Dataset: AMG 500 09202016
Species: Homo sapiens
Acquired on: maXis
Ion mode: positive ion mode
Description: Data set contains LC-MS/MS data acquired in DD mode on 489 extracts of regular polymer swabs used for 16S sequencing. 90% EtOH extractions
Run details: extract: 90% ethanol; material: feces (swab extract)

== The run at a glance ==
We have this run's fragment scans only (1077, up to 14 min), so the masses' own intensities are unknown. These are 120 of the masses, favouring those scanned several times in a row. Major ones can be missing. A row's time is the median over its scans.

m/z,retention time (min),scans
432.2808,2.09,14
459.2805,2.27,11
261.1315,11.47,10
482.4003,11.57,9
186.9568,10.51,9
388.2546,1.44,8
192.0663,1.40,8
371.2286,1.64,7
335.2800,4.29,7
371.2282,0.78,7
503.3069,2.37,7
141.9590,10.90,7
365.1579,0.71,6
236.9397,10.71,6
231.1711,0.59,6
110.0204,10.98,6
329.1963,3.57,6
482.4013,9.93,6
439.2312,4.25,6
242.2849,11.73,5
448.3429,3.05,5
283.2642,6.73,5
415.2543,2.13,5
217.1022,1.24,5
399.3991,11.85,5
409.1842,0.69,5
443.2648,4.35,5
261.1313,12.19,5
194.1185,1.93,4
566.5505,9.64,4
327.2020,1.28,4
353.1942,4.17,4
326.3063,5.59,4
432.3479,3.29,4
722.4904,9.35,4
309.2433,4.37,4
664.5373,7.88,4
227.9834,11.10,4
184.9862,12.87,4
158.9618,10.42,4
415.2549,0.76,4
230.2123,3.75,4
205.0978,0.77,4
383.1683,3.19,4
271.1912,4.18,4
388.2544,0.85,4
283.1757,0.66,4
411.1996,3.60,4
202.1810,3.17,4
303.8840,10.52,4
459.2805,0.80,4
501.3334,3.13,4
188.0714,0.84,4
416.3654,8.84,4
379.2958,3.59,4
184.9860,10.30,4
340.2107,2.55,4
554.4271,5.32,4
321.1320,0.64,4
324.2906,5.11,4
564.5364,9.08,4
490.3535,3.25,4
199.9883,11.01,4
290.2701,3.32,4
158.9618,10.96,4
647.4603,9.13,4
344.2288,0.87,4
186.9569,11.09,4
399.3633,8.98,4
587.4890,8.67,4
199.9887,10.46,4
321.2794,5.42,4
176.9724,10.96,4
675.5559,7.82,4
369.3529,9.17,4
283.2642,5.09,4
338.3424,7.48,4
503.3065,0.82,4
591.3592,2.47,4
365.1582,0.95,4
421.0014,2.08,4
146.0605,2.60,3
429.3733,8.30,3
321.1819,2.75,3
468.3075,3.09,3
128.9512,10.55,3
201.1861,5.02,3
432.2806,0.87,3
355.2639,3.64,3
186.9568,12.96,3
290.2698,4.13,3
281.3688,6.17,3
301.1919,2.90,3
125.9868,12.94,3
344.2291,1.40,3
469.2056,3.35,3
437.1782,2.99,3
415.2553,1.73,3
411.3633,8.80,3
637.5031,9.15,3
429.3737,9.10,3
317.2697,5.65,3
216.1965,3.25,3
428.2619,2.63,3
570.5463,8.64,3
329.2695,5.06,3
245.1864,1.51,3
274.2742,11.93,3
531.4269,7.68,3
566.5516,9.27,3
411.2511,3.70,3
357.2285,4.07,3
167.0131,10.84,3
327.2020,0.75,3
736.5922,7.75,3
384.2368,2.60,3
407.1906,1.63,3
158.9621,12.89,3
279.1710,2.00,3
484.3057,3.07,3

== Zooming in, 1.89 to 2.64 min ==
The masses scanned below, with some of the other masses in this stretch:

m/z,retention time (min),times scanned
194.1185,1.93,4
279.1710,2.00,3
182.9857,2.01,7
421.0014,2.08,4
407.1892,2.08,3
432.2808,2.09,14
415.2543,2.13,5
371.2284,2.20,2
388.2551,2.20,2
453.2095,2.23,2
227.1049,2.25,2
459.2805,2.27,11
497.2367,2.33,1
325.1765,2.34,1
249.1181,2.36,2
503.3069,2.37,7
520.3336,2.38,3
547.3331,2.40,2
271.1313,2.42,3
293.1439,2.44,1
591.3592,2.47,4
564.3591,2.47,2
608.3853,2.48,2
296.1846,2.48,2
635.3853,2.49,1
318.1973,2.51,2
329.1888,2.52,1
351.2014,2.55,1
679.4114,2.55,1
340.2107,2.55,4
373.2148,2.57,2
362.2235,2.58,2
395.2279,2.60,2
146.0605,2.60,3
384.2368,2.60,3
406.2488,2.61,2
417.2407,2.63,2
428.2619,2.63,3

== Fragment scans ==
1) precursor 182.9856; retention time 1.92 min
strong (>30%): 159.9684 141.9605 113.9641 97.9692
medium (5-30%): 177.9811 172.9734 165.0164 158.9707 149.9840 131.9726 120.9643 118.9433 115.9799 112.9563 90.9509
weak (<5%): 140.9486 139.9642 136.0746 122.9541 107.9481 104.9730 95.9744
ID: Reads as inorganic or metal-containing ion. Confidence 0.80.

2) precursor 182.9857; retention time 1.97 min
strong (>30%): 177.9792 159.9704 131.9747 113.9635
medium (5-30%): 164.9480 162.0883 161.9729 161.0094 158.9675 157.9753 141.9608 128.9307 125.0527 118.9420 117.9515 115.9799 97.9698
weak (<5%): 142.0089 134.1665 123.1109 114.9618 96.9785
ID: Reads as inorganic or metal-containing ion. Confidence 0.80.

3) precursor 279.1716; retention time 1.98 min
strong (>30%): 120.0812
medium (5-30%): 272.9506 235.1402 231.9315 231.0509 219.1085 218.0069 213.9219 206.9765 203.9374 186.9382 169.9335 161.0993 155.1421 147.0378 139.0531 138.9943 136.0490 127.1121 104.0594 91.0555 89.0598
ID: Best ion formula, uncertain: C15H23N2O3+. Confidence 0.55. Likely class: Carboxylic acids and derivatives.
Peaks: 91.0555 C7H7+; 120.0812 C8H10N+; 127.1121 C8H15O+

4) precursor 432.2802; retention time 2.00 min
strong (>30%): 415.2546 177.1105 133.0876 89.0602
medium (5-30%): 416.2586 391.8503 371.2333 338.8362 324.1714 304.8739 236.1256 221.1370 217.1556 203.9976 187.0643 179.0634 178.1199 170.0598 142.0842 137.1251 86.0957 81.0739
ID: Best ion formula, uncertain: C18H42NO10+. This ion alone may not settle the call.

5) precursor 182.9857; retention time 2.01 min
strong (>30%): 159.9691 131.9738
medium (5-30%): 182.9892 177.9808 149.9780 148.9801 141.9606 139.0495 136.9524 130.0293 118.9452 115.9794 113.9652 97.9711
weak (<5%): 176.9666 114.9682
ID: Reads as inorganic or metal-containing ion. Confidence 0.80.

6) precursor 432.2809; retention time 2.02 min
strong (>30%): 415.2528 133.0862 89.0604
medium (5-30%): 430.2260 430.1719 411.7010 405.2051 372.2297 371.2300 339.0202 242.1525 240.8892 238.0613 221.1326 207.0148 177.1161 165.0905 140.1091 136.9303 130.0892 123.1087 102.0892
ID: Best ion formula, uncertain: C18H42NO10+.

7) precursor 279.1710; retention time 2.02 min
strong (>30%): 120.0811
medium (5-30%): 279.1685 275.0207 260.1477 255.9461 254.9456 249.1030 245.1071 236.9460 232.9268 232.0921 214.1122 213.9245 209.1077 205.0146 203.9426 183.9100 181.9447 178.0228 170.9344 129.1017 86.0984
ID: Best ion formula, uncertain: C15H23N2O3+. Confidence 0.82.
Peaks: 120.0811 C8H10N+; 129.1017 C6H13N2O+; 209.1077 C14H13N2+; 279.1685 precursor

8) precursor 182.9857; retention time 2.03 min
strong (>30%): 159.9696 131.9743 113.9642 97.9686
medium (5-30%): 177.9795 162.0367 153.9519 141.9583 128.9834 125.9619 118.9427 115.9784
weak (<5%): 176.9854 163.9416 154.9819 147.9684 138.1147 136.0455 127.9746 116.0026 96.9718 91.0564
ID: Reads as inorganic or metal-containing ion. Confidence 0.80.

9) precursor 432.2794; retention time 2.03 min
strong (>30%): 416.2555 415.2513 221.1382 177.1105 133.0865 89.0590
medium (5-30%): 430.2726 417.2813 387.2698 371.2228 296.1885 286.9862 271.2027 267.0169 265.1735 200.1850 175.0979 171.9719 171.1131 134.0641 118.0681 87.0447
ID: Best ion formula, uncertain: C18H42NO10+. This ion alone may not settle the call.

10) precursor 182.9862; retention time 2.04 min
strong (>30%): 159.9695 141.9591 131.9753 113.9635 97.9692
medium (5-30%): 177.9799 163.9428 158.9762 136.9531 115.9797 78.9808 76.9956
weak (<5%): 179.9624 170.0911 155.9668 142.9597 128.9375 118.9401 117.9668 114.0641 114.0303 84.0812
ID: Reads as inorganic or metal-containing ion. Confidence 0.80.

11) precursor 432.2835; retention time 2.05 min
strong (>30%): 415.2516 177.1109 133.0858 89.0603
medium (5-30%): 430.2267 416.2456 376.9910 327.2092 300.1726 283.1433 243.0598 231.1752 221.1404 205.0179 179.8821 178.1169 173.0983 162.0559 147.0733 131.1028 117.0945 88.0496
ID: Best ion formula, uncertain: C22H39N3NaO4+. Confidence 0.78.
Peaks: 162.0559 C9H8NO2+; 231.1752 C16H23O+; 327.2092 C20H27N2O2+

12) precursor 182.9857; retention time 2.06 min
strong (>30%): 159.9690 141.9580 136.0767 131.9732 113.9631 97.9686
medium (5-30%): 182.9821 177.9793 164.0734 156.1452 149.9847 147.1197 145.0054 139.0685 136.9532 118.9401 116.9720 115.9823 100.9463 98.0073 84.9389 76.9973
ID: Reads as inorganic or metal-containing ion. Confidence 0.80.

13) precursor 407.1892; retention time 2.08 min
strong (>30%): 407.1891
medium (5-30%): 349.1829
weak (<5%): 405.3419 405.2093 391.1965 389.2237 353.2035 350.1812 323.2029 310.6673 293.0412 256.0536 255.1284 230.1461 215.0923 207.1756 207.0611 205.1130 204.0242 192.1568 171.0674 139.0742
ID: Best ion formula, uncertain: C16H32NaO10+.

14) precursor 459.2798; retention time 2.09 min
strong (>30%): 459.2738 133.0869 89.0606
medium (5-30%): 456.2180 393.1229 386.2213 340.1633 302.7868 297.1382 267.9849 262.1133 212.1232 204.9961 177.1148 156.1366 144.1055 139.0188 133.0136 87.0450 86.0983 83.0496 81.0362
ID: Fragments with one fitting formula: 133.0869 C6H13O3+, 89.0606 C4H9O2+, 87.0450 C4H7O2+, 83.0496 C5H7O+.

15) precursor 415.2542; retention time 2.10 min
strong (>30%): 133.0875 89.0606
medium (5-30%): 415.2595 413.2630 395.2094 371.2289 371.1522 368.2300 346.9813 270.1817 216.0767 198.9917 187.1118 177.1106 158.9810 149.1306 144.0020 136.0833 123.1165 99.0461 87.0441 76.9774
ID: [M+H]+ of C18H38O10, probably Nonaethylene glycol, OCCOCCOCCOCCOCCOCCOCCOCCOCCO. Confidence 0.82.
Peaks: 87.0441 C4H7O2+; 89.0606 C4H9O2+ from *CCOCCO; 123.1165 C9H15+; 187.1118 C13H15O+; 371.2289 C16H35O9+; 415.2595 precursor
Possible structures for C18H38O10 [M+H]+ (probability): Nonaethylene glycol, OCCOCCOCCOCCOCCOCCOCCOCCOCCO 0.82; OCCOCCOCCOCCOCCOCC(O)CCC(CO)(CO)CO 0.04; COCOCOCCCOCOCCCOCOCCCOCCOCCO 0.03; not listed 0.11

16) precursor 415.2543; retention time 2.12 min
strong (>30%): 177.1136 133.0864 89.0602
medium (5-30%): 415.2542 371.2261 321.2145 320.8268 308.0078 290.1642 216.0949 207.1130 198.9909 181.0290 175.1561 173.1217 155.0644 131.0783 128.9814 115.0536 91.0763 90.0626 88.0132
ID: [M+H]+ of C18H38O10, probably Nonaethylene glycol, OCCOCCOCCOCCOCCOCCOCCOCCOCCO. Confidence 0.82.
Peaks: 89.0602 C4H9O2+ from *CCOCCO; 91.0763 C4H11O2+ from *CCOCCO; 128.9814 C4HO5+; 133.0864 C6H13O3+ from *CCOCCOCCO; 177.1136 C8H17O4+ from *CCOCCOCCOCCO; 415.2542 precursor
Possible structures for C18H38O10 [M+H]+ (probability): Nonaethylene glycol, OCCOCCOCCOCCOCCOCCOCCOCCOCCO 0.82; OCCOCCOCCOCCOCCOCC(O)CCC(CO)(CO)CO 0.04; not listed 0.14

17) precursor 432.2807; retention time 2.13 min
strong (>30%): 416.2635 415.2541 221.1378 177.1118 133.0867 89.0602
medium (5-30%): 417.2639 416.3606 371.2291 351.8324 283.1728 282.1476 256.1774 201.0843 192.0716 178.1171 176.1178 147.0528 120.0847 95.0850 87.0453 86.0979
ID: Elutes with scan 15, and together they fit one molecule, C18H38O10, as [M+H]+ there and [M+NH4]+ here. So this ion is probably C18H42NO10+.
Peaks: 87.0453 C4H7O2+; 89.0602 C4H9O2+; 95.0850 C7H11+; 133.0867 C6H13O3+; 177.1118 C8H17O4+; 371.2291 C16H35O9+; 415.2541 C18H39O10+

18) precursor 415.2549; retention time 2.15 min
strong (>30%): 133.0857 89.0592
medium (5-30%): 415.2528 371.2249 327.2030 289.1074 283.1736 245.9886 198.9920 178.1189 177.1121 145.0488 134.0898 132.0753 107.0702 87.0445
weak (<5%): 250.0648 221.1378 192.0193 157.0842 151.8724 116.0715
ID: [M+H]+ of C18H38O10, probably Nonaethylene glycol, OCCOCCOCCOCCOCCOCCOCCOCCOCCO. Confidence 0.90. Likely class: Organooxygen compounds. This scan alone may not settle the call.
Peaks: 87.0445 C4H7O2+; 89.0592 C4H9O2+ from *CCOCCO; 107.0702 C4H11O3+ from *OCCOCCO; 133.0857 C6H13O3+ from *CCOCCOCCO; 177.1121 C8H17O4+ from *CCOCCOCCOCCO; 327.2030 C14H31O8+ from *OCCOCCOCCOCCOCCOCCOCCO; 415.2528 precursor
Possible structures for C18H38O10 [M+H]+ (probability): Nonaethylene glycol, OCCOCCOCCOCCOCCOCCOCCOCCOCCO 0.90; not listed 0.10

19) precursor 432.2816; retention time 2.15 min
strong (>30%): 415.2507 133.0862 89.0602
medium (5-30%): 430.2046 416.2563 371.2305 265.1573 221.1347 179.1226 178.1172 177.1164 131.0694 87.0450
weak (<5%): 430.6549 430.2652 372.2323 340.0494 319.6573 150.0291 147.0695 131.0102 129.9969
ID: Elutes with scan 15, and together they fit one molecule, C18H38O10, as [M+H]+ there and [M+NH4]+ here. Without that clue: Best ion formula, uncertain: C22H39N3NaO4+. This scan alone may not settle the call. Confidence 0.74.
Peaks: 87.0450 C4H7O2+; 177.1164 C11H15NO+•; 371.2305 C20H32N2NaO3+

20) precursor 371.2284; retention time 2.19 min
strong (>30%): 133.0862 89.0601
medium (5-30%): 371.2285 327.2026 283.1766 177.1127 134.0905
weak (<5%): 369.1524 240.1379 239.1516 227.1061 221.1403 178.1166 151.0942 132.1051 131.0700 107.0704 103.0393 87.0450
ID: The ion is C16H35O9+. Confidence 0.99. Likely class: Organooxygen compounds.
Peaks: 89.0601 C4H9O2+; 133.0862 C6H13O3+; 177.1127 C8H17O4+; 221.1403 C10H21O5+; 283.1766 C12H27O7+; 327.2026 C14H31O8+; 371.2285 precursor

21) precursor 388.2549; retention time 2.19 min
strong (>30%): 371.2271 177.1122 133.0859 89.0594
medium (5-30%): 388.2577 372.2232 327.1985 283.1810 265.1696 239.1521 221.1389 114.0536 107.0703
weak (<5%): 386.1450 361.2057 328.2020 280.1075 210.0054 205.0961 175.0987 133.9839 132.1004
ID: [M+NH4]+ of C16H34O9, probably Octaethylene glycol, OCCOCCOCCOCCOCCOCCOCCOCCO. Confidence 0.88. Likely class: Organooxygen compounds.
Peaks: 89.0594 C4H9O2+ from *CCOCCO; 107.0703 C4H11O3+ from *OCCOCCO; 133.0859 C6H13O3+ from *CCOCCOCCO; 177.1122 C8H17O4+ from *CCOCCOCCOCCO; 371.2271 C16H35O9+; 372.2232 C15H34NO9+; 388.2577 precursor
Possible structures for C16H34O9 [M+NH4]+ (probability): Octaethylene glycol, OCCOCCOCCOCCOCCOCCOCCOCCO 0.88; not listed 0.12

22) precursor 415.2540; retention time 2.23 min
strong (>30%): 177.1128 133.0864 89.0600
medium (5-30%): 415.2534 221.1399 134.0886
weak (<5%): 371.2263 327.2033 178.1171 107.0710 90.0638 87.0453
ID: C18H38O10, seen as [M+H]+. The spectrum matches Nonaethylene glycol, OCCOCCOCCOCCOCCOCCOCCOCCOCCO (MSI level 2). Compound class: Organooxygen compounds.
Peaks: 87.0453 C4H7O2+; 89.0600 C4H9O2+ from *CCOCCO; 107.0710 C4H11O3+ from *OCCOCCO; 133.0864 C6H13O3+ from *CCOCCOCCO; 177.1128 C8H17O4+ from *CCOCCOCCOCCO; 221.1399 C10H21O5+ from *CCOCCOCCOCCOCCO; 327.2033 C14H31O8+ from *OCCOCCOCCOCCOCCOCCOCCO; 415.2534 precursor

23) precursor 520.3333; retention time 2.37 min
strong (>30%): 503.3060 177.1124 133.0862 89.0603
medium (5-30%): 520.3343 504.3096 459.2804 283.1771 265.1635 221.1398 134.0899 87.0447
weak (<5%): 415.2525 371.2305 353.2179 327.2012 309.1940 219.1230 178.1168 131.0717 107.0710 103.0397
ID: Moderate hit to undecaethylene glycol, OCCOCCOCCOCCOCCOCCOCCOCCOCCOCCOCCO; C22H46O12 as [M+NH4]+. The formula is firmer than the structure. (Organic oxygen compounds > Organooxygen compounds).
Peaks: 87.0447 C4H7O2+; 89.0603 C4H9O2+; 131.0717 C6H11O3+; 133.0862 C6H13O3+; 177.1124 C8H17O4+; 221.1398 C10H21O5+; 503.3060 C22H47O12+; 520.3343 precursor

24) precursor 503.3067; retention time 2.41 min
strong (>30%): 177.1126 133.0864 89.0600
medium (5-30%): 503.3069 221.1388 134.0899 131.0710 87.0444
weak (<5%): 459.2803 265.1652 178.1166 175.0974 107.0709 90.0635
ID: Appears at about the same time as scan 23, and the two masses fit one molecule, C22H46O12, as [M+NH4]+ there and [M+H]+ here. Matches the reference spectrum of undecaethylene glycol. Formula C22H46O12, ion [M+H]+, structure O(CCOCCO)CCOCCOCCOCCOCCOCCOCCOCCOCCO. (Organic oxygen compounds / Organooxygen compounds).
Peaks: 87.0444 C4H7O2+; 89.0600 C4H9O2+ from *CCOCCO; 107.0709 C4H11O3+ from *OCCOCCO; 131.0710 C6H11O3+; 133.0864 C6H13O3+ from *CCOCCOCCO; 175.0974 C8H15O4+; 177.1126 C8H17O4+ from *CCOCCOCCOCCO; 221.1388 C10H21O5+ from *CCOCCOCCOCCOCCO; 265.1652 C12H25O6+ from *CCOCCOCCOCCOCCOCCO; 459.2803 C20H43O11+; 503.3069 precursor

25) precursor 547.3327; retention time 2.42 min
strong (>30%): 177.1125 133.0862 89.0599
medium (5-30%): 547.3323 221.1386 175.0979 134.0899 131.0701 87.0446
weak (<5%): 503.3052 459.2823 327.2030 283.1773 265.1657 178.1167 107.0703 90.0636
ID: [M+H]+ of C24H50O13, probably dodecaethylene glycol, OCCOCCOCCOCCOCCOCCOCCOCCOCCOCCOCCOCCO. Confidence 0.71. Likely class: Organooxygen compounds.
Peaks: 87.0446 C4H7O2+; 89.0599 C4H9O2+ from *CCOCCO; 131.0701 C6H11O3+; 133.0862 C6H13O3+ from *CCOCCOCCO; 175.0979 C8H15O4+; 177.1125 C8H17O4+ from *CCOCCOCCOCCO; 221.1386 C10H21O5+ from *CCOCCOCCOCCOCCO; 547.3323 precursor
Possible structures for C24H50O13 [M+H]+ (probability): dodecaethylene glycol, OCCOCCOCCOCCOCCOCCOCCOCCOCCOCCOCCOCCO 0.71; not listed 0.29

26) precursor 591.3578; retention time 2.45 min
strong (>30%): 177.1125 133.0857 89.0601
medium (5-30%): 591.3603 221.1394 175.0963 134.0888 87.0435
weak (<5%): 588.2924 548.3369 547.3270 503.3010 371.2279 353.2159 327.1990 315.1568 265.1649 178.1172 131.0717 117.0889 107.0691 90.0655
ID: HO-PEG13-OH, C26H54O14, [M+H]+, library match (level 2). SMILES OCCOCCOCCOCCOCCOCCOCCOCCOCCOCCOCCOCCOCCO.
Peaks: 87.0435 C4H7O2+; 89.0601 C4H9O2+ from *CCOCCO; 131.0717 C6H11O3+; 133.0857 C6H13O3+ from *CCOCCOCCO; 175.0963 C8H15O4+; 177.1125 C8H17O4+ from *CCOCCOCCOCCO; 221.1394 C10H21O5+ from *CCOCCOCCOCCOCCO; 265.1649 C12H25O6+ from *CCOCCOCCOCCOCCOCCO; 591.3603 precursor

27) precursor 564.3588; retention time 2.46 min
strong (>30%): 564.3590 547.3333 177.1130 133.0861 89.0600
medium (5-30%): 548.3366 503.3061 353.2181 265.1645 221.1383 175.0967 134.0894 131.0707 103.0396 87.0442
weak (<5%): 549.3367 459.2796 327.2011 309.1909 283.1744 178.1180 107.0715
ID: Comes out with scan 25, and together they fit one molecule, C24H50O13, as [M+H]+ there and [M+NH4]+ here. Level 3: C24H50O13 | [M+NH4]+ | dodecaethylene glycol or isomer | OCCOCCOCCOCCOCCOCCOCCOCCOCCOCCOCCOCCO. (Organooxygen compounds).
Peaks: 87.0442 C4H7O2+; 89.0600 C4H9O2+; 131.0707 C6H11O3+; 133.0861 C6H13O3+; 175.0967 C8H15O4+; 177.1130 C8H17O4+; 221.1383 C10H21O5+; 265.1645 C12H25O6+; 309.1909 C14H29O7+; 503.3061 C22H47O12+; 547.3333 C24H51O13+; 564.3590 precursor

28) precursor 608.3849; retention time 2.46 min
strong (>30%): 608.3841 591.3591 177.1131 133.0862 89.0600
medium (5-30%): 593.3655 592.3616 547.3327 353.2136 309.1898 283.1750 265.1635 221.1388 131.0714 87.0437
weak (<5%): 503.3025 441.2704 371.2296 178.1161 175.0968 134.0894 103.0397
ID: Elutes with scan 26, and together they fit one molecule, C26H54O14, as [M+H]+ there and [M+NH4]+ here. [M+NH4]+ of C26H54O14. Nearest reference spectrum HO-PEG13-OH, OCCOCCOCCOCCOCCOCCOCCOCCOCCOCCOCCOCCOCCO; the fit is partial, so an isomer is as likely.
Peaks: 87.0437 C4H7O2+; 89.0600 C4H9O2+; 133.0862 C6H13O3+; 177.1131 C8H17O4+; 221.1388 C10H21O5+; 608.3841 precursor

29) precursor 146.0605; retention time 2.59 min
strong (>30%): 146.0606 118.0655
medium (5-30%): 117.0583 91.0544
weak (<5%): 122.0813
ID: The ion is C9H8NO+. Confidence 1.00.
Peaks: 91.0544 C7H7+; 117.0583 C8H7N+•; 118.0655 C8H8N+

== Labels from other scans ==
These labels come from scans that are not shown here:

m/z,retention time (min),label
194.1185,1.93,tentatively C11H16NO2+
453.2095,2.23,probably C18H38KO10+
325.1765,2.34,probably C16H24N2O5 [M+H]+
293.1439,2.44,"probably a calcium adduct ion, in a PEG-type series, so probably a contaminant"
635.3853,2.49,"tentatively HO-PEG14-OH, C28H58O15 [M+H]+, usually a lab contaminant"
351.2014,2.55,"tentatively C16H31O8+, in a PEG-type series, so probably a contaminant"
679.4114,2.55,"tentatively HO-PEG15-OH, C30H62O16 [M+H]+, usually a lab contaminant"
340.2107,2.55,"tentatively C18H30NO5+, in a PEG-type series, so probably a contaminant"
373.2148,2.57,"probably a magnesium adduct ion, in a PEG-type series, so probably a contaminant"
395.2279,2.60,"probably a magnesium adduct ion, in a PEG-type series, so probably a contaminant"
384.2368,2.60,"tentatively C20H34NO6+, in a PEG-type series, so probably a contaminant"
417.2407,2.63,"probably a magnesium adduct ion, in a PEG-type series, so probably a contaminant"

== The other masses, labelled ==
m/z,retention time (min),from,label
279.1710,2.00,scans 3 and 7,tentatively C15H23N2O3+
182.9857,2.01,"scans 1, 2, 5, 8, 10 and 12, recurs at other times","probably an inorganic or metal-containing ion (perhaps background, or a peak's tail)"
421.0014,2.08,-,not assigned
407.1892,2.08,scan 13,tentatively C16H32NaO10+
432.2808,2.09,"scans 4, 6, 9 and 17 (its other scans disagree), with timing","probably [M+NH4]+ of the molecule that gives 415.2543 (likely Nonaethylene glycol), usually a lab contaminant"
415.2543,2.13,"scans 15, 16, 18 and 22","likely Nonaethylene glycol, C18H38O10 [M+H]+, usually a lab contaminant"
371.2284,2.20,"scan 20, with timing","probably [M+H]+ of the molecule that gives 388.2551 (likely Octaethylene glycol), usually a lab contaminant"
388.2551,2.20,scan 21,"likely Octaethylene glycol, C16H34O9 [M+NH4]+, usually a lab contaminant"
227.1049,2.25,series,"likely an ethoxylated polymer, one of a series with steps of C2H4O"
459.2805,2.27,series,"likely an ethoxylated polymer, one of a series with steps of C2H4O"
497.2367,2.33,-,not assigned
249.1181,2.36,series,"likely an ethoxylated polymer, one of a series with steps of C2H4O"
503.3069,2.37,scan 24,"putatively undecaethylene glycol, C22H46O12 [M+H]+, usually a lab contaminant"
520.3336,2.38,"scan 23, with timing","probably [M+NH4]+ of the molecule that gives 503.3069 (putatively undecaethylene glycol), usually a lab contaminant"
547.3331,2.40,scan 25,"likely dodecaethylene glycol, C24H50O13 [M+H]+, usually a lab contaminant"
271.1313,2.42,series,"likely an ethoxylated polymer, one of a series with steps of C2H4O"
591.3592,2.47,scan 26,"putatively HO-PEG13-OH, C26H54O14 [M+H]+, usually a lab contaminant"
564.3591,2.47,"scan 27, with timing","probably [M+NH4]+ of the molecule that gives 547.3331 (likely dodecaethylene glycol), usually a lab contaminant"
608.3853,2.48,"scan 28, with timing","probably [M+NH4]+ of the molecule that gives 591.3592 (putatively HO-PEG13-OH), usually a lab contaminant"
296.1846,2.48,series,"likely an ethoxylated polymer, one of a series with steps of C2H4O"
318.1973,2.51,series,"likely an ethoxylated polymer, one of a series with steps of C2H4O"
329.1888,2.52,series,"likely an ethoxylated polymer, one of a series with steps of C2H4O"
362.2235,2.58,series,"likely an ethoxylated polymer, one of a series with steps of C2H4O"
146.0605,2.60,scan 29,C9H8NO+
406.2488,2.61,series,"likely an ethoxylated polymer, one of a series with steps of C2H4O"
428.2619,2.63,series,"likely an ethoxylated polymer, one of a series with steps of C2H4O"

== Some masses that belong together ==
- At 2.13 min, 2 masses probably come from one molecule, likely Nonaethylene glycol (C18H38O10), usually a lab contaminant: 415.2543 [M+H]+ and 432.2808 [M+NH4]+.
- At 2.20 min, 2 masses probably come from one molecule, likely Octaethylene glycol (C16H34O9), usually a lab contaminant: 388.2551 [M+NH4]+ and 371.2284 [M+H]+.
- At 2.37 min, 2 masses probably come from one molecule, putatively undecaethylene glycol (C22H46O12), usually a lab contaminant: 503.3069 [M+H]+ and 520.3336 [M+NH4]+.
- At 2.40 min, 2 masses probably come from one molecule, likely dodecaethylene glycol (C24H50O13), usually a lab contaminant: 547.3331 [M+H]+ and 564.3591 [M+NH4]+.
- At 2.47 min, 2 masses probably come from one molecule, putatively HO-PEG13-OH (C26H54O14), usually a lab contaminant: 591.3592 [M+H]+ and 608.3853 [M+NH4]+.